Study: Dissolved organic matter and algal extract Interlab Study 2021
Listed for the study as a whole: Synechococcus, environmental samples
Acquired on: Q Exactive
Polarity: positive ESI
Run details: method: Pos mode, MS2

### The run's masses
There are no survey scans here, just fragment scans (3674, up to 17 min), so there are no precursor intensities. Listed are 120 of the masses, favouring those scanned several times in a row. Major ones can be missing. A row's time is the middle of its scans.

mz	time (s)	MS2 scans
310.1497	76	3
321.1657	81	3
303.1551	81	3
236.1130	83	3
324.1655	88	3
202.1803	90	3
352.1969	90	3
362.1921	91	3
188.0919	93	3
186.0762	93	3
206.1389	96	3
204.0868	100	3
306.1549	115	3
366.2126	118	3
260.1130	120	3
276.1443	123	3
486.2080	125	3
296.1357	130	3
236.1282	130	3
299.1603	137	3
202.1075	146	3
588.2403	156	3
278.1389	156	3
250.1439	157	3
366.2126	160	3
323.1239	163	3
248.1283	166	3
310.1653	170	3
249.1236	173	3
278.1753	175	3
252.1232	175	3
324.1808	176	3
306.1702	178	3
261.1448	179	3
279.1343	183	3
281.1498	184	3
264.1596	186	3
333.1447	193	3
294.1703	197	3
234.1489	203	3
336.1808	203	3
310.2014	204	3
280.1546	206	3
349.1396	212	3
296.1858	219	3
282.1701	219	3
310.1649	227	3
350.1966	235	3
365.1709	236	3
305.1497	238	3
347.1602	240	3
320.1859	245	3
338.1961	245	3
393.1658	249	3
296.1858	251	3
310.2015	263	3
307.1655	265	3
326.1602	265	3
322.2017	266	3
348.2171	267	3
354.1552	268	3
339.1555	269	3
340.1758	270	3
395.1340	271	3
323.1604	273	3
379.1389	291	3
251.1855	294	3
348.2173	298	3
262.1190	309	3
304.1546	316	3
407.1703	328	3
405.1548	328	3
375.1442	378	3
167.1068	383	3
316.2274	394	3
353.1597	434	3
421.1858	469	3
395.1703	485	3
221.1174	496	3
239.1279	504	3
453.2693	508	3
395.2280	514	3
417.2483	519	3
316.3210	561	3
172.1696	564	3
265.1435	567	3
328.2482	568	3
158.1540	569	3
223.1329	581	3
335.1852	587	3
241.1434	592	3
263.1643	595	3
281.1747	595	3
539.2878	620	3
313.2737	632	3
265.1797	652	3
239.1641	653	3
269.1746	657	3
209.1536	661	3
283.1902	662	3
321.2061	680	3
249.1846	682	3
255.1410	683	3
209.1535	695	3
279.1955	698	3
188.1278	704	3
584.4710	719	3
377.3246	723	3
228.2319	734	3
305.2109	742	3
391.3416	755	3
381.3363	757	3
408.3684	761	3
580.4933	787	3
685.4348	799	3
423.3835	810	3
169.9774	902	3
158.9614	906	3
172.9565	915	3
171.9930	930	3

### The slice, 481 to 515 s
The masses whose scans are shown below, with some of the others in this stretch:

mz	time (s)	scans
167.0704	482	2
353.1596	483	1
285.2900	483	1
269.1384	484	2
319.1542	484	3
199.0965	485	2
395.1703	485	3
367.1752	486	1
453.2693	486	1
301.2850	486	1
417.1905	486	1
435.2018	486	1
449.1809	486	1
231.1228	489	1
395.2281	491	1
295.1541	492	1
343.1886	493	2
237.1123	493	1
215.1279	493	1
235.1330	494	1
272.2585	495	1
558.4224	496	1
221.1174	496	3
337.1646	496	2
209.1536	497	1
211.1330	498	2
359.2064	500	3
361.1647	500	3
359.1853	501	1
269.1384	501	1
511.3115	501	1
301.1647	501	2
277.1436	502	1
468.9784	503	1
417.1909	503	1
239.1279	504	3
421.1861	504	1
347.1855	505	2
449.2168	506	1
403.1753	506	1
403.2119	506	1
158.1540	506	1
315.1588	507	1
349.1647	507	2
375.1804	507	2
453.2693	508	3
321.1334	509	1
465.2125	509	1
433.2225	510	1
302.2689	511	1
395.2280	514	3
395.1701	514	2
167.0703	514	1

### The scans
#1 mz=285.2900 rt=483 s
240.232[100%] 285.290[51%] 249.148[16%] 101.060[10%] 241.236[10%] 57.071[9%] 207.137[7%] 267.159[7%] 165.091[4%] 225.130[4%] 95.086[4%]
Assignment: [M+H]+ of C17H36N2O; probably N-[3-(Dimethylamino)propyl]dodecanamide, CCCCCCCCCCCC(=O)NCCCN(C)C or a near isomer. Estimated probability 0.79.
Peaks:
- 285.290 C17H37N2O+ (precursor)
- 240.232 C15H30NO+ (C2H7N lost)
- 95.086 C7H11+
- 57.071 C4H9+
Ranked candidates for C17H36N2O [M+H]+:
- N-[3-(Dimethylamino)propyl]dodecanamide, CCCCCCCCCCCC(=O)NCCCN(C)C (0.22)
- none of these (0.78)

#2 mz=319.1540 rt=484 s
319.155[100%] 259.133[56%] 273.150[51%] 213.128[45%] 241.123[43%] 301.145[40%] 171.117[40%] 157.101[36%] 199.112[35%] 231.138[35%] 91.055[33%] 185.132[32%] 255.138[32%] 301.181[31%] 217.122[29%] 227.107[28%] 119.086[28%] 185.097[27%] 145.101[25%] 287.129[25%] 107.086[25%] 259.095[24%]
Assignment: Composition C18H23O5+; not identified further. This scan alone may not settle the call. Estimated probability 0.97.
Peaks:
- 319.155 C18H23O5+ (precursor)
- 301.145 C18H21O4+ (H2O lost)
- 287.129 C17H19O4+ (CH4O lost)
- 273.150 C17H21O3+ (CH2O2 lost)
- 259.133 C16H19O3+ (C2H4O2 lost)
- 255.138 C17H19O2+ (CH2O2 + H2O lost)
- 241.123 C16H17O2+ (C2H6O3 lost)
- 227.107 C15H15O2+ (C3H8O3 lost)
- 213.128 C15H17O+
- 199.112 C14H15O+
- 185.132 C14H17+
- 185.097 C13H13O+
- 171.117 C13H15+
- 157.101 C12H13+
- 145.101 C11H13+
- 119.086 C9H11+
- 107.086 C8H11+
- 91.055 C7H7+

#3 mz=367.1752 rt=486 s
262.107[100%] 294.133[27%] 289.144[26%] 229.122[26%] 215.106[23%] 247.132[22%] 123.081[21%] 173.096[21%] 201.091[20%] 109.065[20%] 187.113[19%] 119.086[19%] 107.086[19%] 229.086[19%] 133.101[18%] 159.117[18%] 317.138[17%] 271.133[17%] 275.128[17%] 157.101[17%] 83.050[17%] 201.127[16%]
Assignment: Likely formula C19H26O7 ([M+H]+, ion C19H27O7+). Estimated probability 0.87.
Peaks:
- 317.138 C18H21O5+
- 289.144 C17H21O4+ (C2H6O3 lost)
- 275.128 C16H19O4+ (C3H8O3 lost)
- 271.133 C17H19O3+
- 215.106 C14H15O2+
- 201.127 C14H17O+
- 201.091 C13H13O2+
- 187.113 C13H15O+
- 173.096 C12H13O+
- 159.117 C12H15+
- 157.101 C12H13+
- 119.086 C9H11+
- 109.065 C7H9O+
- 107.086 C8H11+
- 83.050 C5H7O+

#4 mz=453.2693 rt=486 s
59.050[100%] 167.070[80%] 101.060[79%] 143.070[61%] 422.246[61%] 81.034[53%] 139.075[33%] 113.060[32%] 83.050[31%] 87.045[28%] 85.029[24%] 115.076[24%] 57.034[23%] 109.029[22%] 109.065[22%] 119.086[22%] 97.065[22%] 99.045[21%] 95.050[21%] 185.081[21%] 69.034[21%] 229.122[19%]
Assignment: Likely formula C21H40O10 ([M+H]+, ion C21H41O10+). This scan alone may not settle the call. Estimated probability 0.71.
Peaks:
- 229.122 C15H17O2+
- 185.081 C9H13O4+
- 167.070 C9H11O3+
- 143.070 C7H11O3+
- 139.075 C8H11O2+
- 119.086 C9H11+
- 115.076 C6H11O2+
- 113.060 C6H9O2+
- 109.065 C7H9O+
- 109.029 C6H5O2+
- 101.060 C5H9O2+
- 99.045 C5H7O2+
- 97.065 C6H9O+
- 95.050 C6H7O+
- 87.045 C4H7O2+
- 85.029 C4H5O2+
- 83.050 C5H7O+
- 81.034 C5H5O+
- 69.034 C4H5O+
- 59.050 C3H7O+
- 57.034 C3H5O+

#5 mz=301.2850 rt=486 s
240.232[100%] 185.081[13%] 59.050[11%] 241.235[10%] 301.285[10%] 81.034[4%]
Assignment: Likely formula C17H36N2O2 ([M+H]+, ion C17H37N2O2+). Estimated probability 0.93.
Peaks:
- 301.285 C17H37N2O2+ (precursor)
- 240.232 C15H30NO+ (C2H7NO lost)
- 81.034 C5H5O+
- 59.050 C3H7O+
Ranked candidates for C17H36N2O2 [M+H]+:
- lauramidopropyl dimethylamine oxide, CCCCCCCCCCCC(=O)NCCC[N+](C)(C)[O-] (0.26)
- none of these (0.74)

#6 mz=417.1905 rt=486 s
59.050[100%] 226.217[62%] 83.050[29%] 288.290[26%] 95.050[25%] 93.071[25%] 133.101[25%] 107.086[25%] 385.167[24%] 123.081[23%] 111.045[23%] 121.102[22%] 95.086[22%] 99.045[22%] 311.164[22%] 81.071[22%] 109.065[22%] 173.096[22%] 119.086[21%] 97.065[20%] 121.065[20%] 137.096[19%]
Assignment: Likely formula C23H28O7 ([M+H]+, ion C23H29O7+). Estimated probability 0.83.
Peaks:
- 385.167 C22H25O6+ (CH4O lost)
- 311.164 C20H23O3+
- 137.096 C9H13O+
- 121.065 C8H9O+
- 119.086 C9H11+
- 111.045 C6H7O2+
- 109.065 C7H9O+
- 107.086 C8H11+
- 99.045 C5H7O2+
- 97.065 C6H9O+
- 95.086 C7H11+
- 95.050 C6H7O+
- 93.071 C7H9+
- 83.050 C5H7O+
- 81.071 C6H9+
- 59.050 C3H7O+

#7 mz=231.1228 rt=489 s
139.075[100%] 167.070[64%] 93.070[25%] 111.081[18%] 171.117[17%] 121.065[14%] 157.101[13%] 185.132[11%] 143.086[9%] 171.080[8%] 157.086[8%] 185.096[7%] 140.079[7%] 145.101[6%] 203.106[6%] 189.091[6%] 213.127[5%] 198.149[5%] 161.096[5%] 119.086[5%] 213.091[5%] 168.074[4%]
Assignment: Likely formula C11H18O5 ([M+H]+, ion C11H19O5+). Estimated probability 0.93.
Peaks:
- 167.070 C9H11O3+
- 157.086 C8H13O3+ (C3H6O2 lost)
- 139.075 C8H11O2+ (C3H8O3 lost)
- 121.065 C8H9O+
- 119.086 C9H11+
- 111.081 C7H11O+
- 93.070 C7H9+
Ranked candidates for C11H18O5 [M+H]+:
- dimethyl 4-oxononanedioate, COC(=O)CCCCC(=O)CCC(=O)OC (0.17)
- none of these (0.83)

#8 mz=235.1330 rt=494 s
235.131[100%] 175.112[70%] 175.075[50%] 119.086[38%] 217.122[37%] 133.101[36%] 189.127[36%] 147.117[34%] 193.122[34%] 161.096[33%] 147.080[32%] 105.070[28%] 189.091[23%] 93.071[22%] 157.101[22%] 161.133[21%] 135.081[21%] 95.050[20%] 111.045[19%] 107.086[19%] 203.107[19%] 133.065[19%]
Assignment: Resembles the [M+H-2H2O]+ spectrum of Dihydroartemisinin (CC1CCC2C(C)C(O)OC3OC4(C)CCC1C32OO4, m/z 249.1485); the precursor differs by -CH2. (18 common, 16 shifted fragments) Ion formula C14H19O3+. The scaffold is a hypothesis.
Peaks:
- 235.131 C14H19O3+ (precursor)
- 217.122 C14H17O2+ (H2O lost)
- 189.127 C13H17O+ (CH2O2 lost)
- 175.112 C12H15O+ (C2H4O2 lost)
- 161.133 C12H17+ (C2H2O3 lost)
- 161.096 C11H13O+ (C3H6O2 lost)
- 157.101 C12H13+ (C2H6O3 lost)
- 147.117 C11H15+ (C3H4O3 lost)
- 147.080 C10H11O+ (C4H8O2 lost)
- 135.081 C9H11O+
- 133.065 C9H9O+
- 119.086 C9H11+
- 111.045 C6H7O2+
- 107.086 C8H11+
- 105.070 C8H9+
- 95.050 C6H7O+
- 93.071 C7H9+

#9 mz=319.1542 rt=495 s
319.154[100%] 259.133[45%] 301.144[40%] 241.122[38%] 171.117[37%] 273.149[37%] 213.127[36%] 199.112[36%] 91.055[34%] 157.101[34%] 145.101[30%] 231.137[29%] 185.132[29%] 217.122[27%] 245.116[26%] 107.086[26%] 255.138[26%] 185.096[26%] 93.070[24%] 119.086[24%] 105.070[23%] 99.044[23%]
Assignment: Composition C18H23O5+; not identified further. Estimated probability 1.00.
Peaks:
- 319.154 C18H23O5+ (precursor)
- 301.144 C18H21O4+ (H2O lost)
- 273.149 C17H21O3+ (CH2O2 lost)
- 259.133 C16H19O3+ (C2H4O2 lost)
- 255.138 C17H19O2+ (CH2O2 + H2O lost)
- 241.122 C16H17O2+ (C2H6O3 lost)
- 213.127 C15H17O+
- 199.112 C14H15O+
- 185.132 C14H17+
- 185.096 C13H13O+
- 171.117 C13H15+
- 157.101 C12H13+
- 145.101 C11H13+
- 119.086 C9H11+
- 107.086 C8H11+
- 105.070 C8H9+
- 99.044 C5H7O2+
- 93.070 C7H9+
- 91.055 C7H7+

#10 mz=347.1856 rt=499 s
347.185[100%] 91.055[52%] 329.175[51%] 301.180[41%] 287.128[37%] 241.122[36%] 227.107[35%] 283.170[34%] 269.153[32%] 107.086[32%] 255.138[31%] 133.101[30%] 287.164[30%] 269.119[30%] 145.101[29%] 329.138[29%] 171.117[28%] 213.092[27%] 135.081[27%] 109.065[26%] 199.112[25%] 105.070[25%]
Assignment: Composition C20H27O5+; not identified further. Estimated probability 0.99.
Peaks:
- 347.185 C20H27O5+ (precursor)
- 329.175 C20H25O4+ (H2O lost)
- 301.180 C19H25O3+ (CH2O2 lost)
- 287.128 C17H19O4+ (C3H8O lost)
- 283.170 C19H23O2+ (CH2O2 + H2O lost)
- 269.119 C17H17O3+
- 255.138 C17H19O2+ (C3H8O3 lost)
- 241.122 C16H17O2+
- 227.107 C15H15O2+
- 213.092 C14H13O2+
- 199.112 C14H15O+
- 171.117 C13H15+
- 145.101 C11H13+
- 135.081 C9H11O+
- 109.065 C7H9O+
- 107.086 C8H11+
- 105.070 C8H9+
- 91.055 C7H7+

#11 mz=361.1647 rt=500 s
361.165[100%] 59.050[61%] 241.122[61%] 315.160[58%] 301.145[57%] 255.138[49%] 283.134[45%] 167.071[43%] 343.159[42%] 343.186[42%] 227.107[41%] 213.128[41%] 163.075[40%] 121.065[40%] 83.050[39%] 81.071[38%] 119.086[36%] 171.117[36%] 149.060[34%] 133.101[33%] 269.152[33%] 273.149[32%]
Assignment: Composition C20H25O6+; not identified further. Estimated probability 1.00.
Peaks:
- 361.165 C20H25O6+ (precursor)
- 315.160 C19H23O4+ (CH2O2 lost)
- 301.145 C18H21O4+ (C2H4O2 lost)
- 283.134 C18H19O3+ (C2H6O3 lost)
- 273.149 C17H21O3+ (C3H4O3 lost)
- 255.138 C17H19O2+
- 241.122 C16H17O2+
- 227.107 C15H15O2+
- 213.128 C15H17O+
- 171.117 C13H15+
- 167.071 C9H11O3+
- 163.075 C10H11O2+
- 149.060 C9H9O2+
- 121.065 C8H9O+
- 119.086 C9H11+
- 83.050 C5H7O+
- 81.071 C6H9+
- 59.050 C3H7O+

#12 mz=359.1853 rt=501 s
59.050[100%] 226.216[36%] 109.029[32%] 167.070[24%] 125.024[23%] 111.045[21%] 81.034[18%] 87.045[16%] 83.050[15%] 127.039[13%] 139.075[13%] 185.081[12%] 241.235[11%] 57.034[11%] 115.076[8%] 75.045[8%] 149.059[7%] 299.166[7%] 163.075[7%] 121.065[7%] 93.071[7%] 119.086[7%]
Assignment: Composition C21H27O5+; not identified further. Estimated probability 1.00.
Peaks:
- 299.166 C19H23O3+ (C2H4O2 lost)
- 185.081 C9H13O4+
- 167.070 C9H11O3+
- 163.075 C10H11O2+
- 149.059 C9H9O2+
- 139.075 C8H11O2+
- 127.039 C6H7O3+
- 125.024 C6H5O3+
- 121.065 C8H9O+
- 119.086 C9H11+
- 115.076 C6H11O2+
- 111.045 C6H7O2+
- 109.029 C6H5O2+
- 93.071 C7H9+
- 87.045 C4H7O2+
- 83.050 C5H7O+
- 81.034 C5H5O+
- 75.045 C3H7O2+
- 59.050 C3H7O+
- 57.034 C3H5O+

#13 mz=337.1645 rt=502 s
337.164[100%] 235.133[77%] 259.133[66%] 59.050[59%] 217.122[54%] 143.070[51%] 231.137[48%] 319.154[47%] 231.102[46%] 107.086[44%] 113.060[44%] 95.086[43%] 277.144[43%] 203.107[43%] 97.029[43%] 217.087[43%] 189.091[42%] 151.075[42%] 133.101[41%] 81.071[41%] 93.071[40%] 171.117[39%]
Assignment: Composition C18H25O6+; not identified further. Estimated probability 1.00.
Peaks:
- 337.164 C18H25O6+ (precursor)
- 319.154 C18H23O5+ (H2O lost)
- 277.144 C16H21O4+ (C2H4O2 lost)
- 259.133 C16H19O3+ (C2H6O3 lost)
- 235.133 C14H19O3+
- 231.102 C14H15O3+
- 217.122 C14H17O2+
- 217.087 C13H13O3+
- 203.107 C13H15O2+
- 189.091 C12H13O2+
- 171.117 C13H15+
- 151.075 C9H11O2+
- 143.070 C7H11O3+
- 113.060 C6H9O2+
- 107.086 C8H11+
- 97.029 C5H5O2+
- 95.086 C7H11+
- 93.071 C7H9+
- 81.071 C6H9+
- 59.050 C3H7O+

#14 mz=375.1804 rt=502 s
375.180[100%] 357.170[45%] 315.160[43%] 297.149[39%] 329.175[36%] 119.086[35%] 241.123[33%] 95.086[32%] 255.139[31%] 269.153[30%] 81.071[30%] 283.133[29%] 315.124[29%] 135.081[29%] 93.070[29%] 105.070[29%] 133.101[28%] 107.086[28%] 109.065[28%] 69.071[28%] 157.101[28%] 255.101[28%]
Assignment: Composition C21H27O6+; not identified further. Estimated probability 1.00.
Peaks:
- 375.180 C21H27O6+ (precursor)
- 357.170 C21H25O5+ (H2O lost)
- 329.175 C20H25O4+ (CH2O2 lost)
- 315.160 C19H23O4+ (C2H4O2 lost)
- 315.124 C18H19O5+ (C3H8O lost)
- 297.149 C19H21O3+ (C2H6O3 lost)
- 283.133 C18H19O3+ (C3H8O3 lost)
- 255.139 C17H19O2+
- 241.123 C16H17O2+
- 157.101 C12H13+
- 135.081 C9H11O+
- 119.086 C9H11+
- 109.065 C7H9O+
- 107.086 C8H11+
- 105.070 C8H9+
- 95.086 C7H11+
- 93.070 C7H9+
- 81.071 C6H9+
- 69.071 C5H9+

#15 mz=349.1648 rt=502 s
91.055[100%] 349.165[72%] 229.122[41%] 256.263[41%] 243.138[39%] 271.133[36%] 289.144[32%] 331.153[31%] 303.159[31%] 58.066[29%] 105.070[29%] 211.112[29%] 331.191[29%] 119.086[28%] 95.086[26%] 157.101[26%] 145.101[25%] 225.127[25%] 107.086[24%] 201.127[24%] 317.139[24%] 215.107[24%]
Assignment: Composition C19H25O6+; not identified further. Estimated probability 1.00.
Peaks:
- 349.165 C19H25O6+ (precursor)
- 317.139 C18H21O5+ (CH4O lost)
- 303.159 C18H23O4+ (CH2O2 lost)
- 289.144 C17H21O4+ (C2H4O2 lost)
- 271.133 C17H19O3+ (C2H6O3 lost)
- 243.138 C16H19O2+
- 229.122 C15H17O2+
- 225.127 C16H17O+
- 215.107 C14H15O2+
- 211.112 C15H15O+
- 201.127 C14H17O+
- 157.101 C12H13+
- 145.101 C11H13+
- 119.086 C9H11+
- 107.086 C8H11+
- 105.070 C8H9+
- 95.086 C7H11+
- 91.055 C7H7+

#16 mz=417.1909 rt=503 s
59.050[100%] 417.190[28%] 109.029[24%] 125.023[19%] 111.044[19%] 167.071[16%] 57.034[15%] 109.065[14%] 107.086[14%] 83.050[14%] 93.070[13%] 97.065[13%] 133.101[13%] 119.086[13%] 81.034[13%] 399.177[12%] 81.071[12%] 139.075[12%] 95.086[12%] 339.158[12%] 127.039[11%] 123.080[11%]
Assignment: Composition C23H29O7+; not identified further. Estimated probability 1.00.
Peaks:
- 417.190 C23H29O7+ (precursor)
- 167.071 C9H11O3+
- 139.075 C8H11O2+
- 127.039 C6H7O3+
- 125.023 C6H5O3+
- 119.086 C9H11+
- 111.044 C6H7O2+
- 109.065 C7H9O+
- 109.029 C6H5O2+
- 107.086 C8H11+
- 97.065 C6H9O+
- 95.086 C7H11+
- 93.070 C7H9+
- 83.050 C5H7O+
- 81.071 C6H9+
- 81.034 C5H5O+
- 59.050 C3H7O+
- 57.034 C3H5O+

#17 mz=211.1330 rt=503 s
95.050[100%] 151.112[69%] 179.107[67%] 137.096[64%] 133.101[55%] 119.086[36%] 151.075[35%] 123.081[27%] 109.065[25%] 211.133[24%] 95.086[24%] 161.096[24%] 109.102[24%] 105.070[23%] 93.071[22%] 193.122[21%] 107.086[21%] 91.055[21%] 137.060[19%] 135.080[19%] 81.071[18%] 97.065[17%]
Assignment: Composition C12H19O3+; not identified further. Estimated probability 1.00.
Peaks:
- 211.133 C12H19O3+ (precursor)
- 193.122 C12H17O2+ (H2O lost)
- 179.107 C11H15O2+ (CH4O lost)
- 161.096 C11H13O+
- 151.112 C10H15O+ (C2H4O2 lost)
- 151.075 C9H11O2+ (C3H8O lost)
- 137.096 C9H13O+ (C3H6O2 lost)
- 137.060 C8H9O2+ (C4H10O lost)
- 135.080 C9H11O+ (C3H8O2 lost)
- 119.086 C9H11+ (C3H8O3 lost)
- 109.102 C8H13+
- 109.065 C7H9O+
- 107.086 C8H11+
- 105.070 C8H9+
- 97.065 C6H9O+
- 95.086 C7H11+
- 95.050 C6H7O+
- 93.071 C7H9+
- 91.055 C7H7+
- 81.071 C6H9+

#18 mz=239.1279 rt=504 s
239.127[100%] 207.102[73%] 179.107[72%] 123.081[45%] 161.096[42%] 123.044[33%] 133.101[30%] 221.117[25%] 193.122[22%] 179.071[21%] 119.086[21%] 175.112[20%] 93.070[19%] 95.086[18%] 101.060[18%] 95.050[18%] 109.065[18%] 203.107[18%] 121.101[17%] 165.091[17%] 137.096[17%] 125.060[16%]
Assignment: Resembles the [M+H]+ spectrum of Methyl jasmonate (CCC=CCC1C(=O)CCC1CC(=O)OC, m/z 225.1485); the precursor differs by +O -H2. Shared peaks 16, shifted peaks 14. Likely C13H18O4, observed as [M+H]+. The scaffold is a hypothesis.
Peaks:
- 239.127 C13H19O4+ (precursor)
- 207.102 C12H15O3+ (CH4O lost)
- 203.107 C13H15O2+ (2 H2O lost)
- 193.122 C12H17O2+ (CH2O2 lost)
- 179.107 C11H15O2+ (C2H4O2 lost)
- 179.071 C10H11O3+ (C3H8O lost)
- 175.112 C12H15O+ (CH2O2 + H2O lost)
- 165.091 C10H13O2+ (C3H6O2 lost)
- 161.096 C11H13O+ (C2H6O3 lost)
- 137.096 C9H13O+
- 125.060 C7H9O2+
- 123.044 C7H7O2+
- 119.086 C9H11+
- 109.065 C7H9O+
- 95.086 C7H11+
- 95.050 C6H7O+
- 93.070 C7H9+

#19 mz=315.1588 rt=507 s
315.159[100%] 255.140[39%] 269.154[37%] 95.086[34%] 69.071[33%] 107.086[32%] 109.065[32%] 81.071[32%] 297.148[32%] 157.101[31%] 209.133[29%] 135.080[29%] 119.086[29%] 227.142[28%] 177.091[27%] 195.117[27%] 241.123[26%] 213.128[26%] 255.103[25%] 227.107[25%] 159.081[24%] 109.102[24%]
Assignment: Composition C19H23O4+; not identified further. Estimated probability 1.00.
Peaks:
- 315.159 C19H23O4+ (precursor)
- 297.148 C19H21O3+ (H2O lost)
- 269.154 C18H21O2+ (CH2O2 lost)
- 255.140 C17H19O2+ (C2H4O2 lost)
- 255.103 C16H15O3+ (C3H8O lost)
- 241.123 C16H17O2+ (C3H6O2 lost)
- 227.107 C15H15O2+ (C4H8O2 lost)
- 213.128 C15H17O+
- 209.133 C16H17+
- 195.117 C15H15+
- 177.091 C11H13O2+
- 159.081 C11H11O+
- 157.101 C12H13+
- 135.080 C9H11O+
- 119.086 C9H11+
- 109.102 C8H13+
- 109.065 C7H9O+
- 107.086 C8H11+
- 95.086 C7H11+
- 81.071 C6H9+
- 69.071 C5H9+

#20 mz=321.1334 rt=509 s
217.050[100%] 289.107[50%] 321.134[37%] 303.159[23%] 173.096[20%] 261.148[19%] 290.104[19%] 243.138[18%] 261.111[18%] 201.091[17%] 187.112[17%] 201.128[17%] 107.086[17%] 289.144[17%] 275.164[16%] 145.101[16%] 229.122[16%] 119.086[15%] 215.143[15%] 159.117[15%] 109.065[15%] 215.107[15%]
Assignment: Likely formula C17H20O6 ([M+H]+, ion C17H21O6+). Estimated probability 0.93.
Peaks:
- 321.134 C17H21O6+ (precursor)
- 289.107 C16H17O5+ (CH4O lost)
- 243.138 C16H19O2+ (CH2O4 lost)
- 229.122 C15H17O2+ (C2H4O4 lost)
- 217.050 C12H9O4+
- 215.143 C15H19O+
- 215.107 C14H15O2+
- 201.128 C14H17O+
- 201.091 C13H13O2+
- 187.112 C13H15O+
- 173.096 C12H13O+
- 159.117 C12H15+
- 145.101 C11H13+
- 119.086 C9H11+
- 109.065 C7H9O+
- 107.086 C8H11+

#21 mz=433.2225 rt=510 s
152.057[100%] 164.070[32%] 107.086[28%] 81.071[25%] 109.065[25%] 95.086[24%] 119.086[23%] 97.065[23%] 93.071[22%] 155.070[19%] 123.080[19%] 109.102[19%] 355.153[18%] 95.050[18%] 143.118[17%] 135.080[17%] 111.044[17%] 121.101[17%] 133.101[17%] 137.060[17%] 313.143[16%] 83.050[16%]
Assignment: By mass alone: 143.118 C7H15N2O+, 119.086 C9H11+, 111.044 C6H7O2+, 109.102 C8H13+, 109.065 C7H9O+, 107.086 C8H11+, 97.065 C6H9O+, 95.086 C7H11+, 95.050 C6H7O+, 93.071 C7H9+, 83.050 C5H7O+, 81.071 C6H9+. No formula scored well. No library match.

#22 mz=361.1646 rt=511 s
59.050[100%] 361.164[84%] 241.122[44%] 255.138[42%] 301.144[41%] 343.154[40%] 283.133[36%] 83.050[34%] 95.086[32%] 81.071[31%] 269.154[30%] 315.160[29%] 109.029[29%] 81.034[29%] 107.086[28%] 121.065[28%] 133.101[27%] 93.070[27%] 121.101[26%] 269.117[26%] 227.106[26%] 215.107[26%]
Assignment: Likely formula C20H24O6 ([M+H]+, ion C20H25O6+). Estimated probability 0.92.
Peaks:
- 361.164 C20H25O6+ (precursor)
- 343.154 C20H23O5+ (H2O lost)
- 315.160 C19H23O4+ (CH2O2 lost)
- 301.144 C18H21O4+ (C2H4O2 lost)
- 269.154 C18H21O2+ (C2H4O4 lost)
- 269.117 C17H17O3+ (C3H8O3 lost)
- 255.138 C17H19O2+
- 241.122 C16H17O2+
- 215.107 C14H15O2+
- 121.065 C8H9O+
- 109.029 C6H5O2+
- 107.086 C8H11+
- 95.086 C7H11+
- 93.070 C7H9+
- 83.050 C5H7O+
- 81.071 C6H9+
- 81.034 C5H5O+
- 59.050 C3H7O+

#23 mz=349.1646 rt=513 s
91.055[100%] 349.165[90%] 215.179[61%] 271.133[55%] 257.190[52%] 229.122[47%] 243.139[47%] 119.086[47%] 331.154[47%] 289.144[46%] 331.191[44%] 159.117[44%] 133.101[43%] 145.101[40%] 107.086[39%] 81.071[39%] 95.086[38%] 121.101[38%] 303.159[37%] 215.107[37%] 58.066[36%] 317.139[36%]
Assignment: Composition C19H25O6+; not identified further. Estimated probability 1.00.
Peaks:
- 349.165 C19H25O6+ (precursor)
- 317.139 C18H21O5+ (CH4O lost)
- 303.159 C18H23O4+ (CH2O2 lost)
- 289.144 C17H21O4+ (C2H4O2 lost)
- 271.133 C17H19O3+ (C2H6O3 lost)
- 243.139 C16H19O2+
- 229.122 C15H17O2+
- 215.179 C16H23+
- 215.107 C14H15O2+
- 159.117 C12H15+
- 145.101 C11H13+
- 119.086 C9H11+
- 107.086 C8H11+
- 95.086 C7H11+
- 91.055 C7H7+
- 81.071 C6H9+

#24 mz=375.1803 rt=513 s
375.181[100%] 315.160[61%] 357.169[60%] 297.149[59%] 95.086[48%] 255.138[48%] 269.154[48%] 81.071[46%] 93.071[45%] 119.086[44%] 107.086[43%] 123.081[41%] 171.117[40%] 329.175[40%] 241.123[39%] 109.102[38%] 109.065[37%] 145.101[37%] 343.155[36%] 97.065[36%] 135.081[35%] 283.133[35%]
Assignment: Composition C21H27O6+; not identified further. Estimated probability 1.00.
Peaks:
- 375.181 C21H27O6+ (precursor)
- 357.169 C21H25O5+ (H2O lost)
- 343.155 C20H23O5+ (CH4O lost)
- 329.175 C20H25O4+ (CH2O2 lost)
- 315.160 C19H23O4+ (C2H4O2 lost)
- 297.149 C19H21O3+ (C2H6O3 lost)
- 283.133 C18H19O3+ (C3H8O3 lost)
- 269.154 C18H21O2+
- 241.123 C16H17O2+
- 171.117 C13H15+
- 145.101 C11H13+
- 135.081 C9H11O+
- 119.086 C9H11+
- 109.102 C8H13+
- 109.065 C7H9O+
- 107.086 C8H11+
- 97.065 C6H9O+
- 95.086 C7H11+
- 93.071 C7H9+
- 81.071 C6H9+

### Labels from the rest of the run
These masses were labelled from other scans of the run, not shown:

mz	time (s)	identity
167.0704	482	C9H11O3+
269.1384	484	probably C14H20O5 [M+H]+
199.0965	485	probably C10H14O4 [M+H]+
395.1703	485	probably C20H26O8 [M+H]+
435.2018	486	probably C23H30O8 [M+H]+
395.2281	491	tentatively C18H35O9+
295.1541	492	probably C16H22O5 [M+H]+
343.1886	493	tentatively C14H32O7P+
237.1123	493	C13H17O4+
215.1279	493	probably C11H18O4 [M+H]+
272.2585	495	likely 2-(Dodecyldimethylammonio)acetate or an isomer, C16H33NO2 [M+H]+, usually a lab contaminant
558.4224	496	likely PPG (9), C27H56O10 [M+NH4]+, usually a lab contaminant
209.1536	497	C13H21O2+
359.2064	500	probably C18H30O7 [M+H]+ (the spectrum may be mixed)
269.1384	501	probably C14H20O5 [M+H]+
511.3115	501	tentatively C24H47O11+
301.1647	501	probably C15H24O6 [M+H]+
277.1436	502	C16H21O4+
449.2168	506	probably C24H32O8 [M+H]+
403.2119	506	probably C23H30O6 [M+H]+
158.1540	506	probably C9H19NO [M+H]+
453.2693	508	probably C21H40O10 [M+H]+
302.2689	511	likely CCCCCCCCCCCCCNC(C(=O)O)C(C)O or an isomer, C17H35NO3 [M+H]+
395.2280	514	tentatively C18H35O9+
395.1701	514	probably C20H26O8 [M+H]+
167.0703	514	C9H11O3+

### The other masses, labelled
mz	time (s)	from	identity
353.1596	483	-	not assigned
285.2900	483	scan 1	likely N-[3-(Dimethylamino)propyl]dodecanamide or an isomer, C17H36N2O [M+H]+, usually a lab contaminant
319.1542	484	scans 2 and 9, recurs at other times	probably C18H23O5+ (perhaps background, or a peak's tail)
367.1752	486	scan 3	probably C19H26O7 [M+H]+
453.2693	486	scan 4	probably C21H40O10 [M+H]+
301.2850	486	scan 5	probably C17H36N2O2 [M+H]+
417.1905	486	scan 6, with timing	probably [M+H-H2O]+ of the molecule that gives 435.2018 (C23H30O8)
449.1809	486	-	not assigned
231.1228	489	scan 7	probably C11H18O5 [M+H]+
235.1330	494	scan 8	C14H19O3+
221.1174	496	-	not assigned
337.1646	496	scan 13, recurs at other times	C18H25O6+ (perhaps background, or a peak's tail)
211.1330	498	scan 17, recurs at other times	C12H19O3+ (perhaps background, or a peak's tail)
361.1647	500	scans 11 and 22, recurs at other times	probably C20H24O6 [M+H]+ (perhaps background, or a peak's tail)
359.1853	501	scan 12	C21H27O5+
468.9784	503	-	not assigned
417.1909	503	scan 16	C23H29O7+
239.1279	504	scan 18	probably C13H18O4 [M+H]+
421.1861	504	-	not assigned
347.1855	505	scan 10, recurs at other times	C20H27O5+ (perhaps background, or a peak's tail)
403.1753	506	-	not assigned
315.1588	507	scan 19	C19H23O4+
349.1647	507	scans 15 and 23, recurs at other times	C19H25O6+ (perhaps background, or a peak's tail)
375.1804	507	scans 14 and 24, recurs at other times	C21H27O6+ (perhaps background, or a peak's tail)
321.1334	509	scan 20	probably C17H20O6 [M+H]+
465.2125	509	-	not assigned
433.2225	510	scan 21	not assigned

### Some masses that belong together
- At 486 s, 2 masses probably come from one molecule, C23H30O8: 435.2018 [M+H]+ and 417.1905 [M+H-H2O]+.